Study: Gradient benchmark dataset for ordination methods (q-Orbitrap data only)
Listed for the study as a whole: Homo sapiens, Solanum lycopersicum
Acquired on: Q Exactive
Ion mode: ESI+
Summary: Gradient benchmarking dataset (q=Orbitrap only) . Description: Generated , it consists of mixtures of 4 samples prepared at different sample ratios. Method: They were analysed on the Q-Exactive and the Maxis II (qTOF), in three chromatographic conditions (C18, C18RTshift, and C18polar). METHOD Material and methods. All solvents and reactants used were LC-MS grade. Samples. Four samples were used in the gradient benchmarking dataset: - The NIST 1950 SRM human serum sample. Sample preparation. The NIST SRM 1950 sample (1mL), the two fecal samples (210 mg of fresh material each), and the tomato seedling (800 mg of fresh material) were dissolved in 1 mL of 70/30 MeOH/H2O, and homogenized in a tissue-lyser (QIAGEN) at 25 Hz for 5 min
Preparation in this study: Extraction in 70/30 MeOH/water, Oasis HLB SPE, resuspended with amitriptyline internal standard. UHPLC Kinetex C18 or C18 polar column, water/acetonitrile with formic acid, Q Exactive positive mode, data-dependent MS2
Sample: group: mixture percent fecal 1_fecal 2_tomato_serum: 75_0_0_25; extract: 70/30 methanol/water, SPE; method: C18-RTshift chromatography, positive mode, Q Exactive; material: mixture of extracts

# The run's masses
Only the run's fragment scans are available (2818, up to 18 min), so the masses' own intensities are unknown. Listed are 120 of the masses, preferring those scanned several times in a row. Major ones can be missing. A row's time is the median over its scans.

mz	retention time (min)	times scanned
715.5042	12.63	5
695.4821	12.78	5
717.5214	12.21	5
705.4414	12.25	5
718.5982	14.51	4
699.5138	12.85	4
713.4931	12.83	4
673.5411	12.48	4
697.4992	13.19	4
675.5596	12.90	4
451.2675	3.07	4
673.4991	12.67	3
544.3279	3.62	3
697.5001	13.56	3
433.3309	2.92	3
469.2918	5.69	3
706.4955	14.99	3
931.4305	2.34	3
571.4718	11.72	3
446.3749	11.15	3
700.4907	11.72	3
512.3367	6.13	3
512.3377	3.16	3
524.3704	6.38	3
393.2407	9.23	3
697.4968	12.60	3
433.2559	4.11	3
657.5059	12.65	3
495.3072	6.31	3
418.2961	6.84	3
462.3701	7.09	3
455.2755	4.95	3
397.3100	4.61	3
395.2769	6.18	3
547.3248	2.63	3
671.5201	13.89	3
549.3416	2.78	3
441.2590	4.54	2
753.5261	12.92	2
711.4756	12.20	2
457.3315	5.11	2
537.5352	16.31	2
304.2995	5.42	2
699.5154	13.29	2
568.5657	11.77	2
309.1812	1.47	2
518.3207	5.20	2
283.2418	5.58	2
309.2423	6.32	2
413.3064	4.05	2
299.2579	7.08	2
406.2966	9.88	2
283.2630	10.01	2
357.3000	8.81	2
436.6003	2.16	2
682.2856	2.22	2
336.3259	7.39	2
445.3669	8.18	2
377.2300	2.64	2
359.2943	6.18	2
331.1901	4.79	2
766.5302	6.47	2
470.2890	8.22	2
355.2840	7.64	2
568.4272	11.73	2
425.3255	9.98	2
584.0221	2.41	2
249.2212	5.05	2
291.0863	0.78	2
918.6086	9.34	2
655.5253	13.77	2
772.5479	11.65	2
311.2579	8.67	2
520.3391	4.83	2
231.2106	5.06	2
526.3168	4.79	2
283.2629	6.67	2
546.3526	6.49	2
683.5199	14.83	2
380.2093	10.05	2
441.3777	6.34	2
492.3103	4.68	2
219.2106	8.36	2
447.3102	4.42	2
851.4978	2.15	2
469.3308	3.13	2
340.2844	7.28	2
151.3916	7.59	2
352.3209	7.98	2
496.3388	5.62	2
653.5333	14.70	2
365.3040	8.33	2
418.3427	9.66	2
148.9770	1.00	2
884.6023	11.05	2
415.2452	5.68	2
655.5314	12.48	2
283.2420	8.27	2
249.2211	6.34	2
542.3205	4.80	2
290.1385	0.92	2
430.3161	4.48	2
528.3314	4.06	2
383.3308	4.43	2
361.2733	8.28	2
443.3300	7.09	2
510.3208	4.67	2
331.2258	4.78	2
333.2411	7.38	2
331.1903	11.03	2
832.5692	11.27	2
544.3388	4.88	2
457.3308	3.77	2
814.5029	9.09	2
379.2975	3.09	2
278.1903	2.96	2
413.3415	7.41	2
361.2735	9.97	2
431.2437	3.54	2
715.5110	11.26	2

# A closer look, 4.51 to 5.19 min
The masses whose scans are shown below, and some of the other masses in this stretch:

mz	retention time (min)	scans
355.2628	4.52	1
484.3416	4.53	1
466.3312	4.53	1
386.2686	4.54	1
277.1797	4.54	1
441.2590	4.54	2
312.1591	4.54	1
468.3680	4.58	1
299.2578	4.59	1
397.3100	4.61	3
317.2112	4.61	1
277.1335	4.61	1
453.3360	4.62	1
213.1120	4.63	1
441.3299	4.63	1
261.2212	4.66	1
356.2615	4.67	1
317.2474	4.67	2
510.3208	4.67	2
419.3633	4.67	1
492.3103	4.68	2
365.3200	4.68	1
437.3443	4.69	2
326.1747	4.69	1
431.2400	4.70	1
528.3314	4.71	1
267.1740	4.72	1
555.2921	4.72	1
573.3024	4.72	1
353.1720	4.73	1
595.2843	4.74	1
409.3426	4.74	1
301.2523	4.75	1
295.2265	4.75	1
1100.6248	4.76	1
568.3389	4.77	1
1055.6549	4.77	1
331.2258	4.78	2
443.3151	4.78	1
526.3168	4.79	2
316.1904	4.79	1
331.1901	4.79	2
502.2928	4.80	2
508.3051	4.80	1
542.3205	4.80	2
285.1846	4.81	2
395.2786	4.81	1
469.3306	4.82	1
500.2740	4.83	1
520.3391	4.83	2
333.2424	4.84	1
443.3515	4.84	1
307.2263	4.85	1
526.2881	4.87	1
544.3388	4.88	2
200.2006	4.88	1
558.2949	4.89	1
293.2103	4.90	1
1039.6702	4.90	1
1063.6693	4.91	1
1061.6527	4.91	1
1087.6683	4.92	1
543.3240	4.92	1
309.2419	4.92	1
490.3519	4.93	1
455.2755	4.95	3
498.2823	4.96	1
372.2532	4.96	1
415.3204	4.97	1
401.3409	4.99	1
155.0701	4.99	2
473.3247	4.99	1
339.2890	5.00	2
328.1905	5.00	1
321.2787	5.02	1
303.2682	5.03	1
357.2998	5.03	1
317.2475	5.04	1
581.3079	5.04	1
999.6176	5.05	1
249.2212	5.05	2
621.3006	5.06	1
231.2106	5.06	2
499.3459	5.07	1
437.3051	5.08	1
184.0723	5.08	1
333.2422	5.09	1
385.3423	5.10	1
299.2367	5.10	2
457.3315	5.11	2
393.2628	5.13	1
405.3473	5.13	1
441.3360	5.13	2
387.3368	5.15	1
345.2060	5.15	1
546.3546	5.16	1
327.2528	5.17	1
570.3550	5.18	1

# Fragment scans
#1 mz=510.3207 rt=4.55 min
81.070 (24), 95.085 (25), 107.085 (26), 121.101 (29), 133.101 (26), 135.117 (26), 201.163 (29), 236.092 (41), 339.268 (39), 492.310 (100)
Tentative composition C31H44NO5+. Estimated probability 0.70.
Peak formulas, by exact mass:
81.070 C6H9+
95.085 C7H11+
107.085 C8H11+
201.163 C15H21+
236.092 C12H14NO4+
339.268 C24H35O+
492.310 C31H42NO4+

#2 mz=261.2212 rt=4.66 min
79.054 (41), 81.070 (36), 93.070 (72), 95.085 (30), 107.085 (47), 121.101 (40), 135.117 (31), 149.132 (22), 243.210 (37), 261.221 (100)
The ion is C18H29O+. Estimated probability 1.00.
Peak formulas, by exact mass:
79.054 C6H7+
81.070 C6H9+
93.070 C7H9+
95.085 C7H11+
107.085 C8H11+
149.132 C11H17+
243.210 C18H27+
261.221 C18H29O+ precursor

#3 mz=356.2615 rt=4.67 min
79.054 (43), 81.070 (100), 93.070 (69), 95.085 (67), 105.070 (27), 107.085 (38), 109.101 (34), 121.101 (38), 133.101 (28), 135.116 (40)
Level 4: C20H37NO2S | [M+H]+.
Peak formulas, by exact mass:
79.054 C6H7+
81.070 C6H9+
93.070 C7H9+
95.085 C7H11+
105.070 C8H9+
107.085 C8H11+
109.101 C8H13+

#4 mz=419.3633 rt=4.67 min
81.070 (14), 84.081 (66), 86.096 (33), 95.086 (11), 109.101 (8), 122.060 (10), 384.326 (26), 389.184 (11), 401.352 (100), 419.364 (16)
The ion is C26H47N2O2+. Estimated probability 0.99.
Peak formulas, by exact mass:
81.070 C6H9+
84.081 C5H10N+
86.096 C5H12N+
95.086 C7H11+
109.101 C8H13+
122.060 C7H8NO+
384.326 C26H42NO+
401.352 C26H45N2O+
419.364 C26H47N2O2+ precursor

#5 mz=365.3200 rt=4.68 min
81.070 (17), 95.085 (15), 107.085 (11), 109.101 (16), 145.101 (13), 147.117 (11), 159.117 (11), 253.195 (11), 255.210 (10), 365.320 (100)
The ion is C27H41+. Estimated probability 0.99. Class: Steroids and steroid derivatives.
Peak formulas, by exact mass:
81.070 C6H9+
95.085 C7H11+
107.085 C8H11+
109.101 C8H13+
145.101 C11H13+
147.117 C11H15+
159.117 C12H15+
253.195 C19H25+
255.210 C19H27+
365.320 C27H41+ precursor

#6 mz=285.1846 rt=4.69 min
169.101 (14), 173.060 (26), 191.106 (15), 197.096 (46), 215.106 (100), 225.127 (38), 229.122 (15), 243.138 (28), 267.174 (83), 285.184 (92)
The ion is C19H25O2+. May be an in-source fragment. Estimated probability 0.99.
Peak formulas, by exact mass:
169.101 C13H13+
173.060 C11H9O2+
191.106 C12H15O2+
197.096 C14H13O+
215.106 C14H15O2+
225.127 C16H17O+
229.122 C15H17O2+
243.138 C16H19O2+
267.174 C19H23O+
285.184 C19H25O2+ precursor

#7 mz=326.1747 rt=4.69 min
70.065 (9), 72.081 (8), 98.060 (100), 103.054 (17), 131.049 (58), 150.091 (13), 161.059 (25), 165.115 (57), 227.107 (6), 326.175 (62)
The ion is C20H24NO3+. Estimated probability 1.00.
Peak formulas, by exact mass:
70.065 C4H8N+
72.081 C4H10N+
98.060 C5H8NO+
103.054 C8H7+
131.049 C9H7O+
150.091 C9H12NO+
161.059 C10H9O2+
165.115 C10H15NO+•
227.107 C15H15O2+
326.175 C20H24NO3+ precursor

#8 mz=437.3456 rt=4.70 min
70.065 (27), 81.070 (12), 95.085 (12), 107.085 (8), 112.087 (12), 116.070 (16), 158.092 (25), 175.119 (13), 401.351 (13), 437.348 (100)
Small ions: 158.092 C6H12N3O2+, 116.070 C5H10NO2+, 112.087 C5H10N3+, 107.085 C8H11+, 95.085 C7H11+, 81.070 C6H9+, 70.065 C4H8N+.

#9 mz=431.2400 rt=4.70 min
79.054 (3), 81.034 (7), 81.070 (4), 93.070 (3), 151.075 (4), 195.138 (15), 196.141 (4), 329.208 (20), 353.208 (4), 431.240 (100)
C23H36NaO6+; most likely C23H36O6 as [M+Na]+. No structure assigned. Estimated probability 0.94.
Peak formulas, by exact mass:
79.054 C6H7+
81.034 C5H5O+
81.070 C6H9+
93.070 C7H9+
151.075 C9H11O2+
195.138 C12H19O2+
329.208 C19H30NaO3+
353.208 C21H30NaO3+
431.240 C23H36NaO6+ precursor

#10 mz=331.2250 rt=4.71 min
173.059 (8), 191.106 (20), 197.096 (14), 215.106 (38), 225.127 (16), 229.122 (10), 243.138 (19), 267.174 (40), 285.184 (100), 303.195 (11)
Tentative composition C19H32NaO3+. Another ion of the same compound would help confirm this.

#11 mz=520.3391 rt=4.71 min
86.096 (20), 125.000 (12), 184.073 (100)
Likely the lipid LPC 18:2 (C26H50NO7P, [M+H]+). Estimated probability 0.83.
Peak formulas, by exact mass:
86.096 C5H12N+
125.000 C2H6O4P+
184.073 C5H15NO4P+

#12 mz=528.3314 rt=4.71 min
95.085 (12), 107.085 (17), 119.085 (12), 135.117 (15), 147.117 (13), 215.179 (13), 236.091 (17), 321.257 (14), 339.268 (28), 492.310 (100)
C31H46NO6+; most likely C31H45NO6 as [M+H]+. No structure assigned. Estimated probability 0.88. Class: Steroids and steroid derivatives.
Peak formulas, by exact mass:
95.085 C7H11+
107.085 C8H11+
119.085 C9H11+
147.117 C11H15+
215.179 C16H23+
236.091 C12H14NO4+
321.257 C24H33+
339.268 C24H35O+
492.310 C31H42NO4+
Candidates for C31H45NO6 [M+H]+, with the chance of each:
CC(CCC(=O)Nc1ccc(O)c(C(=O)O)c1)C1CCC2C3CCC4CC(O)CCC4(C)C3CC(O)C12C (in silico) 0.15
CC(CCC(=O)Nc1ccc(O)c(C(=O)O)c1)C1CCC2C3C(O)CC4CC(O)CCC4(C)C3CCC12C 0.06
other 0.79

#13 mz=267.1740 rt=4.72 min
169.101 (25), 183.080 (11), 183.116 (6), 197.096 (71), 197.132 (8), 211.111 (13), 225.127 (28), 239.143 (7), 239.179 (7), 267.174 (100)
The ion is C19H23O+. Estimated probability 1.00.
Peak formulas, by exact mass:
169.101 C13H13+
183.080 C13H11O+
183.116 C14H15+
197.096 C14H13O+
197.132 C15H17+
211.111 C15H15O+
225.127 C16H17O+
239.143 C17H19O+
239.179 C18H23+
267.174 C19H23O+ precursor

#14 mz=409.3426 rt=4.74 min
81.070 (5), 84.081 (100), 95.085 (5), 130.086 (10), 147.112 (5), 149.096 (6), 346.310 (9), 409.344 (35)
C24H45N2O3+; most likely C24H44N2O3 as [M+H]+. No structure assigned. Estimated probability 0.95. Class: Carboxylic acids and derivatives.
Peak formulas, by exact mass:
81.070 C6H9+
84.081 C5H10N+
95.085 C7H11+
130.086 C6H12NO2+
147.112 C6H15N2O2+
149.096 C10H13O+
346.310 C23H40NO+
409.344 C24H45N2O3+ precursor

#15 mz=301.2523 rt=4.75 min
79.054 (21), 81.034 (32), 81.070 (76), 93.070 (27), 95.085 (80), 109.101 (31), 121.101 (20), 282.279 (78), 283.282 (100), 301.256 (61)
Small ions: 109.101 C8H13+, 95.085 C7H11+, 93.070 C7H9+, 81.070 C6H9+, 81.034 C5H5O+, 79.054 C6H7+.

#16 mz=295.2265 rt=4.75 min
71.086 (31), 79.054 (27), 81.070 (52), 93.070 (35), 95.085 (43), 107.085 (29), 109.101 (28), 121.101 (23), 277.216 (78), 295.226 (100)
The ion is C18H31O3+. Estimated probability 1.00.
Peak formulas, by exact mass:
71.086 C5H11+
79.054 C6H7+
81.070 C6H9+
93.070 C7H9+
95.085 C7H11+
107.085 C8H11+
109.101 C8H13+
277.216 C18H29O2+
295.226 C18H31O3+ precursor

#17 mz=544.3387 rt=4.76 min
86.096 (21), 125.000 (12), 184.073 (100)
Level 3: LPC 20:4 | C28H50NO7P | [M+H]+. Double-bond position and branching are not determined.
Peak formulas, by exact mass:
86.096 C5H12N+
125.000 C2H6O4P+
184.073 C5H15NO4P+

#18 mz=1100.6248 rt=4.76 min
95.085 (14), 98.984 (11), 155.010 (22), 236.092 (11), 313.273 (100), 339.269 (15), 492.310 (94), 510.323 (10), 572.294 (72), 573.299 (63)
Small ions: 95.085 C7H11+.

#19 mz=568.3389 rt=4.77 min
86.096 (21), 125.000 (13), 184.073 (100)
Level 3: LPC 22:6 | C30H50NO7P | [M+H]+. Double-bond position and branching are not determined.
Peak formulas, by exact mass:
86.096 C5H12N+
125.000 C2H6O4P+
184.073 C5H15NO4P+

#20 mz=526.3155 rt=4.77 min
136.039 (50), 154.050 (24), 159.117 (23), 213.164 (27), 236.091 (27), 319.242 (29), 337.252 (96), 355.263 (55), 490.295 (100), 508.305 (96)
Tentative composition C31H44NO6+. Estimated probability 0.80.
Peak formulas, by exact mass:
136.039 C7H6NO2+
154.050 C7H8NO3+
159.117 C12H15+
213.164 C16H21+
236.091 C12H14NO4+
319.242 C24H31+
337.252 C24H33O+
355.263 C24H35O2+
490.295 C31H40NO4+
508.305 C31H42NO5+

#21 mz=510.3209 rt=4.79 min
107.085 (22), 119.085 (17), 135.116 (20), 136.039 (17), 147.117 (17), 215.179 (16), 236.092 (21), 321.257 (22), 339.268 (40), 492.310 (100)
Elutes with scan 12, and together they fit one molecule, C31H45NO6, as [M+H]+ there and [M+H-H2O]+ here. So this ion is probably C31H44NO5+.
Peak formulas, by exact mass:
107.085 C8H11+
119.085 C9H11+
136.039 C7H6NO2+
147.117 C11H15+
215.179 C16H23+
236.092 C12H14NO4+
321.257 C24H33+
339.268 C24H35O+
492.310 C31H42NO4+

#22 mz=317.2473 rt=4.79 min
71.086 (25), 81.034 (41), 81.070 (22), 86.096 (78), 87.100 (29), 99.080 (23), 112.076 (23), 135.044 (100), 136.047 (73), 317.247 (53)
Small ions: 112.076 C6H10NO+, 99.080 C6H11O+, 86.096 C5H12N+, 81.070 C6H9+, 81.034 C5H5O+, 71.086 C5H11+.

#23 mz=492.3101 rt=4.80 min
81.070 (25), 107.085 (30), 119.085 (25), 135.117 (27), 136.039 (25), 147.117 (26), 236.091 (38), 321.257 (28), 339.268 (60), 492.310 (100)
Comes out with scan 12, and the two masses fit one molecule, C31H45NO6, as [M+H]+ there and [M+H-2H2O]+ here. The ion is then C31H42NO4+.
Peak formulas, by exact mass:
81.070 C6H9+
107.085 C8H11+
119.085 C9H11+
136.039 C7H6NO2+
147.117 C11H15+
236.091 C12H14NO4+
321.257 C24H33+
339.268 C24H35O+
492.310 C31H42NO4+ precursor
Candidates for C31H45NO6 [M+H-2H2O]+, with the chance of each:
CC(CCC(=O)Nc1ccc(O)c(C(=O)O)c1)C1CCC2C3CCC4CC(O)CCC4(C)C3CC(O)C12C (in silico) 0.12
CC(CCC(=O)Nc1ccc(O)c(C(=O)O)c1)C1CCC2C3C(O)CC4CC(O)CCC4(C)C3CCC12C 0.05
other 0.83

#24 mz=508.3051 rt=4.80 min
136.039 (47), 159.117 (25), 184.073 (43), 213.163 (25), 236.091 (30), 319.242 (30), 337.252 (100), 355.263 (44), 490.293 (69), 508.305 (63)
Small ions: 159.117 C12H15+.

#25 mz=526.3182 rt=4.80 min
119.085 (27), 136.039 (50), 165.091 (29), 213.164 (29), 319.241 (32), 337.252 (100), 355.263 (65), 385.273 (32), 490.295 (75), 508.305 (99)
Tentative composition C31H44NO6+. Estimated probability 0.80.
Peak formulas, by exact mass:
119.085 C9H11+
136.039 C7H6NO2+
165.091 C10H13O2+
213.164 C16H21+
319.241 C24H31+
337.252 C24H33O+
355.263 C24H35O2+
385.273 C25H37O3+
490.295 C31H40NO4+
508.305 C31H42NO5+

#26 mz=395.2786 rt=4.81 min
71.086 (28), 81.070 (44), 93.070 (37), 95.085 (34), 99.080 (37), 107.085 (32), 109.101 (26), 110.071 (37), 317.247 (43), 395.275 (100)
Small ions: 110.071 C5H8N3+, 109.101 C8H13+, 107.085 C8H11+, 99.080 C6H11O+, 95.085 C7H11+, 93.070 C7H9+, 81.070 C6H9+, 71.086 C5H11+.

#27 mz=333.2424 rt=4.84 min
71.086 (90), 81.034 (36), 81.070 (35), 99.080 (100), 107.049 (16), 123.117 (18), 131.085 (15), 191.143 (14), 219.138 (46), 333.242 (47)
The ion is C21H33O3+. Estimated probability 0.98.
Peak formulas, by exact mass:
71.086 C5H11+
81.034 C5H5O+
81.070 C6H9+
99.080 C6H11O+
107.049 C7H7O+
131.085 C10H11+
191.143 C13H19O+
219.138 C14H19O2+
333.242 C21H33O3+ precursor

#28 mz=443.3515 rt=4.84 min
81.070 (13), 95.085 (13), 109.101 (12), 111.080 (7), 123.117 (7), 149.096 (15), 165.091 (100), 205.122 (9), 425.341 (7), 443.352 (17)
The ion is C29H47O3+. Estimated probability 1.00.
Peak formulas, by exact mass:
81.070 C6H9+
95.085 C7H11+
109.101 C8H13+
111.080 C7H11O+
149.096 C10H13O+
165.091 C10H13O2+
205.122 C13H17O2+
425.341 C29H45O2+
443.352 C29H47O3+ precursor

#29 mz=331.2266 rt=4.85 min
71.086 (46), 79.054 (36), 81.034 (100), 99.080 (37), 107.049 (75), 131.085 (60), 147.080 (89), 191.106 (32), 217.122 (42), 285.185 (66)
The ion is C21H31O3+. Estimated probability 0.98.
Peak formulas, by exact mass:
71.086 C5H11+
79.054 C6H7+
81.034 C5H5O+
99.080 C6H11O+
107.049 C7H7O+
131.085 C10H11+
147.080 C10H11O+
191.106 C12H15O2+
217.122 C14H17O2+
285.185 C19H25O2+

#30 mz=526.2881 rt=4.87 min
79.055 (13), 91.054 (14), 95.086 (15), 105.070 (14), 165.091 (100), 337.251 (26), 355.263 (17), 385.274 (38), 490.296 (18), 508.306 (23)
Small ions: 165.091 C10H13O2+, 105.070 C8H9+, 95.086 C7H11+, 91.054 C7H7+, 79.055 C6H7+.

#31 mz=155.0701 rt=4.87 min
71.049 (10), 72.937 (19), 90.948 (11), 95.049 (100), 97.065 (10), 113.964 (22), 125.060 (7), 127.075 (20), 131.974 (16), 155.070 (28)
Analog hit: 3,4-Dimethoxy-5-hydroxybenzaldehyde | COc1cc(C=O)cc(O)c1OC | [M+H]+ | delta -27.9949 | -CO. That gives C8H10O3 ([M+H]+). The scaffold is a hypothesis.
Peak formulas, by exact mass:
95.049 C6H7O+
127.075 C7H11O2+
155.070 C8H11O3+ precursor

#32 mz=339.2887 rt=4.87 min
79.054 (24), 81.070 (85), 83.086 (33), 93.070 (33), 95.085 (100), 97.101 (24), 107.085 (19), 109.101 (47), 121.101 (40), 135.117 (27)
The ion is C21H39O3+. Estimated probability 1.00. Class: Glycerolipids.
Peak formulas, by exact mass:
79.054 C6H7+
81.070 C6H9+
83.086 C6H11+
93.070 C7H9+
95.085 C7H11+
97.101 C7H13+
107.085 C8H11+
109.101 C8H13+

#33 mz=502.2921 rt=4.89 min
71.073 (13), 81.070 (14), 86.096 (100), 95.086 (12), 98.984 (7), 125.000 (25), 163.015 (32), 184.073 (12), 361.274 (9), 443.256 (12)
Tentative composition C25H45NO7P+. Estimated probability 0.80.
Peak formulas, by exact mass:
81.070 C6H9+
86.096 C5H12N+
95.086 C7H11+
98.984 H4O4P+
125.000 C2H6O4P+
163.015 C5H8O4P+
184.073 C5H15NO4P+
361.274 C23H37O3+
443.256 C23H40O6P+

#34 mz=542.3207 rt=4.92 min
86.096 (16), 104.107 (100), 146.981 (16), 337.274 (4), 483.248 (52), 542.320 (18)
This mass peaks at the same time as that of scan 11, and the two masses fit one molecule, C26H50NO7P, as [M+H]+ there and [M+Na]+ here. So this ion is probably C26H50NNaO7P+.
Peak formulas, by exact mass:
86.096 C5H12N+
104.107 C5H14NO+
146.981 C2H5NaO4P+
337.274 C21H37O3+
483.248 C23H41NaO7P+
542.320 C26H50NNaO7P+ precursor

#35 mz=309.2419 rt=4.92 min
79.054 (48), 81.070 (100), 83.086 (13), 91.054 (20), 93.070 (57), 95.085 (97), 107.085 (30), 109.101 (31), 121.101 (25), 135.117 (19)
The ion is C19H33O3+. Estimated probability 1.00.
Peak formulas, by exact mass:
79.054 C6H7+
81.070 C6H9+
83.086 C6H11+
91.054 C7H7+
93.070 C7H9+
95.085 C7H11+
107.085 C8H11+
109.101 C8H13+

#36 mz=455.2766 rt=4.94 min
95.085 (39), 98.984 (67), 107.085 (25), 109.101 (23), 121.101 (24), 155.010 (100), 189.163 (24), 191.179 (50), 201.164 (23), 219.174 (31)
A weak lead: LPG O-15:1, C21H43O8P, [M+H]+. A better scan would help confirm this. Estimated probability 0.64.
Peak formulas, by exact mass:
95.085 C7H11+
98.984 H4O4P+
107.085 C8H11+
109.101 C8H13+
155.010 C3H8O5P+
189.163 C14H21+
191.179 C14H23+
201.164 C15H21+
219.174 C15H23O+

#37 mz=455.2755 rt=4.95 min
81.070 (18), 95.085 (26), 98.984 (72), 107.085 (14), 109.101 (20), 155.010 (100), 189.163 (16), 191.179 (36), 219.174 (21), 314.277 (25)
A weak lead: LPG O-15:1, C21H43O8P, [M+H]+. A better scan would help confirm this. Estimated probability 0.58.
Peak formulas, by exact mass:
81.070 C6H9+
95.085 C7H11+
98.984 H4O4P+
107.085 C8H11+
109.101 C8H13+
155.010 C3H8O5P+
189.163 C14H21+
191.179 C14H23+
219.174 C15H23O+

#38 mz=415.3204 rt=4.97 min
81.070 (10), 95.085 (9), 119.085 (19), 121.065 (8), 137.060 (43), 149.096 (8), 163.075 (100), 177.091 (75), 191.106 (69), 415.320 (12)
The ion is C27H43O3+. Estimated probability 1.00.
Peak formulas, by exact mass:
81.070 C6H9+
95.085 C7H11+
119.085 C9H11+
121.065 C8H9O+
137.060 C8H9O2+
149.096 C10H13O+
163.075 C10H11O2+
177.091 C11H13O2+
191.106 C12H15O2+
415.320 C27H43O3+ precursor

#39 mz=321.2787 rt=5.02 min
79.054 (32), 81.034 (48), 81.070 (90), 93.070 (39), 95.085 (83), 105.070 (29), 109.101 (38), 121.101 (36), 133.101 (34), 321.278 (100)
The ion is C21H37O2+. Estimated probability 1.00.
Peak formulas, by exact mass:
79.054 C6H7+
81.034 C5H5O+
81.070 C6H9+
93.070 C7H9+
95.085 C7H11+
105.070 C8H9+
109.101 C8H13+
321.278 C21H37O2+ precursor

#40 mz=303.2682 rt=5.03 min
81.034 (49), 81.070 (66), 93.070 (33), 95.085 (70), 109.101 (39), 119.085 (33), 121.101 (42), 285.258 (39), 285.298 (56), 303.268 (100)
The ion is C21H35O+. May be an in-source fragment. Estimated probability 1.00.
Peak formulas, by exact mass:
81.034 C5H5O+
81.070 C6H9+
93.070 C7H9+
95.085 C7H11+
109.101 C8H13+
119.085 C9H11+
285.258 C21H33+
303.268 C21H35O+ precursor

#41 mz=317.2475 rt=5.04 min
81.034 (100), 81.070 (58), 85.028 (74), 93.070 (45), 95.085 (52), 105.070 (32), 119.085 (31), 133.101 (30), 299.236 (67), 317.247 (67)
The ion is C21H33O2+. A better scan would help confirm this. Estimated probability 0.94.
Peak formulas, by exact mass:
81.034 C5H5O+
81.070 C6H9+
85.028 C4H5O2+
93.070 C7H9+
95.085 C7H11+
105.070 C8H9+
119.085 C9H11+
299.236 C21H31O+
317.247 C21H33O2+ precursor

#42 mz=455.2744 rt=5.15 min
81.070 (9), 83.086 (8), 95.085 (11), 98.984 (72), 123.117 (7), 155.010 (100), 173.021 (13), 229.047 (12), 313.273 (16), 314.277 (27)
C21H44O8P+; most likely C21H43O8P as [M+H]+. No structure assigned. Estimated probability 0.92. Class: Glycerophospholipids.
Peak formulas, by exact mass:
81.070 C6H9+
83.086 C6H11+
95.085 C7H11+
98.984 H4O4P+
155.010 C3H8O5P+
173.021 C3H10O6P+
229.047 C6H14O7P+
313.273 C19H37O3+

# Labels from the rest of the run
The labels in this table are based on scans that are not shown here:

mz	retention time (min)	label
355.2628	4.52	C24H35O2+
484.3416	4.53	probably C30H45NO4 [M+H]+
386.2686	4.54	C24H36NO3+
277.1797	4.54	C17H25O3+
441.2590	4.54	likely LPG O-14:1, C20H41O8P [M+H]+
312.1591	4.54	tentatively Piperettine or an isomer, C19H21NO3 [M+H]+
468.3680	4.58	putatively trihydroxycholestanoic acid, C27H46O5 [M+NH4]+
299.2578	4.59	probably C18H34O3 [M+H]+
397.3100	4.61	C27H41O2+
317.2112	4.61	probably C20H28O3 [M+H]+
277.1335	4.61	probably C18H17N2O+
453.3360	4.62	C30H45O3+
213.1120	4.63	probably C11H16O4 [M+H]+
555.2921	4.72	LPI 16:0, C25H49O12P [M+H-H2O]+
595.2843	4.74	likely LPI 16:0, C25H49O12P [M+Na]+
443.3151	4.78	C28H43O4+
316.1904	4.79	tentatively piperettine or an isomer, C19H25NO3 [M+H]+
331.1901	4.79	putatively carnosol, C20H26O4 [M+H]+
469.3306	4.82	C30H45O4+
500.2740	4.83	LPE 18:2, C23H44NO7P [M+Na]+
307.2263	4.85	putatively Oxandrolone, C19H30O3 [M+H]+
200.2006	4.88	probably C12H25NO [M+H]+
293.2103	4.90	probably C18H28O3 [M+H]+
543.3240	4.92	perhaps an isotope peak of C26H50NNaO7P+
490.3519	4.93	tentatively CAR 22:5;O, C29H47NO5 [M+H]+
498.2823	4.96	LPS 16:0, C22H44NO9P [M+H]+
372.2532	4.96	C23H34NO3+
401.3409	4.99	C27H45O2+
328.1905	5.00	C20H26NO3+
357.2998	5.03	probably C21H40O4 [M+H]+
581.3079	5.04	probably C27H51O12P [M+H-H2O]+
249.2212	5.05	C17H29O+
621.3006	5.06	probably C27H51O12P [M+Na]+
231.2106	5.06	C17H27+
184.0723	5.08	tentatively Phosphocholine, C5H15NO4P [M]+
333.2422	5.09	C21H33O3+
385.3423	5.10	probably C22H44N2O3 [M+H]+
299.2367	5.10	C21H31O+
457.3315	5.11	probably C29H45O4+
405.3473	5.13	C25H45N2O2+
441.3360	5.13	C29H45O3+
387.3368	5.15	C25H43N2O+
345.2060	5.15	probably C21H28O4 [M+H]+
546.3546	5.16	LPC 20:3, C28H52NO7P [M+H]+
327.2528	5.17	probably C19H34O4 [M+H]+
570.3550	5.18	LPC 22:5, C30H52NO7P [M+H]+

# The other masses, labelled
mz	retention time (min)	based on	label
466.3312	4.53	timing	probably [M+H-H2O]+ of the molecule that gives 484.3416 (C30H45NO4)
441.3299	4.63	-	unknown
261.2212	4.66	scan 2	C18H29O+
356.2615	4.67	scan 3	probably C20H37NO2S [M+H]+
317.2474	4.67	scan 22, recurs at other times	unknown (perhaps background, or a peak's tail)
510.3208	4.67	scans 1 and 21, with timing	probably [M+H-H2O]+ of the molecule that gives 528.3314 (C31H45NO6)
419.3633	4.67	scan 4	C26H47N2O2+
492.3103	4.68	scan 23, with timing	probably [M+H-2H2O]+ of the molecule that gives 528.3314 (C31H45NO6)
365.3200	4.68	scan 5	C27H41+
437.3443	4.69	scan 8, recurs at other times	unknown (perhaps background, or a peak's tail)
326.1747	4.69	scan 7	C20H24NO3+
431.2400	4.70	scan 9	probably C23H36O6 [M+Na]+
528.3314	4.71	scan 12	probably C31H45NO6 [M+H]+
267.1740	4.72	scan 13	C19H23O+
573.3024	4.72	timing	probably [M+H]+ of the molecule that gives 595.2843 (likely LPI 16:0)
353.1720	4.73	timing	probably [M+Na]+ of the molecule that gives 331.1901 (putatively carnosol)
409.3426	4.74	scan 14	probably C24H44N2O3 [M+H]+
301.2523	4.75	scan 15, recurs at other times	unknown (perhaps background, or a peak's tail)
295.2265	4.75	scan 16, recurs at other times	C18H31O3+ (perhaps background, or a peak's tail)
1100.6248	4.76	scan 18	unknown
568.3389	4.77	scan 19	LPC 22:6, C30H50NO7P [M+H]+
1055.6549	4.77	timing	probably [2M+H]+ of the molecule that gives 528.3314 (C31H45NO6)
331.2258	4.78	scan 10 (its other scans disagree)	tentatively C19H32NaO3+
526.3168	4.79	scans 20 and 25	tentatively C31H44NO6+
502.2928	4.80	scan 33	tentatively C25H45NO7P+
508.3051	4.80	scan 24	unknown
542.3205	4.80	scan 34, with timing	probably [M+Na]+ of the molecule that gives 520.3391 (likely LPC 18:2)
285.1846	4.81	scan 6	C19H25O2+
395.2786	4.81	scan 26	unknown
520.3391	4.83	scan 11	likely LPC 18:2, C26H50NO7P [M+H]+
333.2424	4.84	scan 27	C21H33O3+
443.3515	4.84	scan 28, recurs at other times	C29H47O3+ (perhaps background, or a peak's tail)
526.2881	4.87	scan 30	unknown
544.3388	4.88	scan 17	LPC 20:4, C28H50NO7P [M+H]+
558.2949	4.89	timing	probably [M+K]+ of the molecule that gives 520.3391 (likely LPC 18:2)
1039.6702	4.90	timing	probably [2M+H]+ of the molecule that gives 520.3391 (likely LPC 18:2)
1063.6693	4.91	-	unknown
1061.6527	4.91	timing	probably [2M+Na]+ of the molecule that gives 520.3391 (likely LPC 18:2)
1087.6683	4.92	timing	probably [2M+H]+ of the molecule that gives 544.3388 (LPC 20:4)
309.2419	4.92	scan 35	C19H33O3+
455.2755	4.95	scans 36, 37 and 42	tentatively LPG O-15:1, C21H43O8P [M+H]+
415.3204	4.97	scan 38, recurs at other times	C27H43O3+ (perhaps background, or a peak's tail)
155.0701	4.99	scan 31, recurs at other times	probably C8H10O3 [M+H]+ (perhaps background, or a peak's tail)
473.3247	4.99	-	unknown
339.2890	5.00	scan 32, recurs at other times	C21H39O3+ (perhaps background, or a peak's tail)
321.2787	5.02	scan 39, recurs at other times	C21H37O2+ (perhaps background, or a peak's tail)
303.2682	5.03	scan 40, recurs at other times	C21H35O+ (perhaps background, or a peak's tail)
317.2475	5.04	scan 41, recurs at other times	probably C21H33O2+ (perhaps background, or a peak's tail)
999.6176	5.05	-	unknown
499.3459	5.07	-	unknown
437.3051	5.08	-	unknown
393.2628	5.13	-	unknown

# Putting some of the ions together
- At 4.53 min, 2 masses probably come from one molecule, C30H45NO4: 484.3416 [M+H]+ and 466.3312 [M+H-H2O]+.
- At 4.71 min, 4 masses probably come from one molecule, C31H45NO6: 528.3314 [M+H]+, 510.3208 [M+H-H2O]+, 492.3103 [M+H-2H2O]+ and 1055.6549 [2M+H]+.
- At 4.74 min, 2 masses probably come from one molecule, likely LPI 16:0 (C25H49O12P): 595.2843 [M+Na]+ and 573.3024 [M+H]+.
- At 4.79 min, 2 masses probably come from one molecule, putatively carnosol (C20H26O4): 331.1901 [M+H]+ and 353.1720 [M+Na]+.
- At 4.83 min, 5 masses probably come from one molecule, likely LPC 18:2 (C26H50NO7P): 520.3391 [M+H]+, 542.3205 [M+Na]+, 558.2949 [M+K]+, 1039.6702 [2M+H]+ and 1061.6527 [2M+Na]+.
- At 4.88 min, 2 masses probably come from one molecule, LPC 20:4 (C28H50NO7P): 544.3388 [M+H]+ and 1087.6683 [2M+H]+.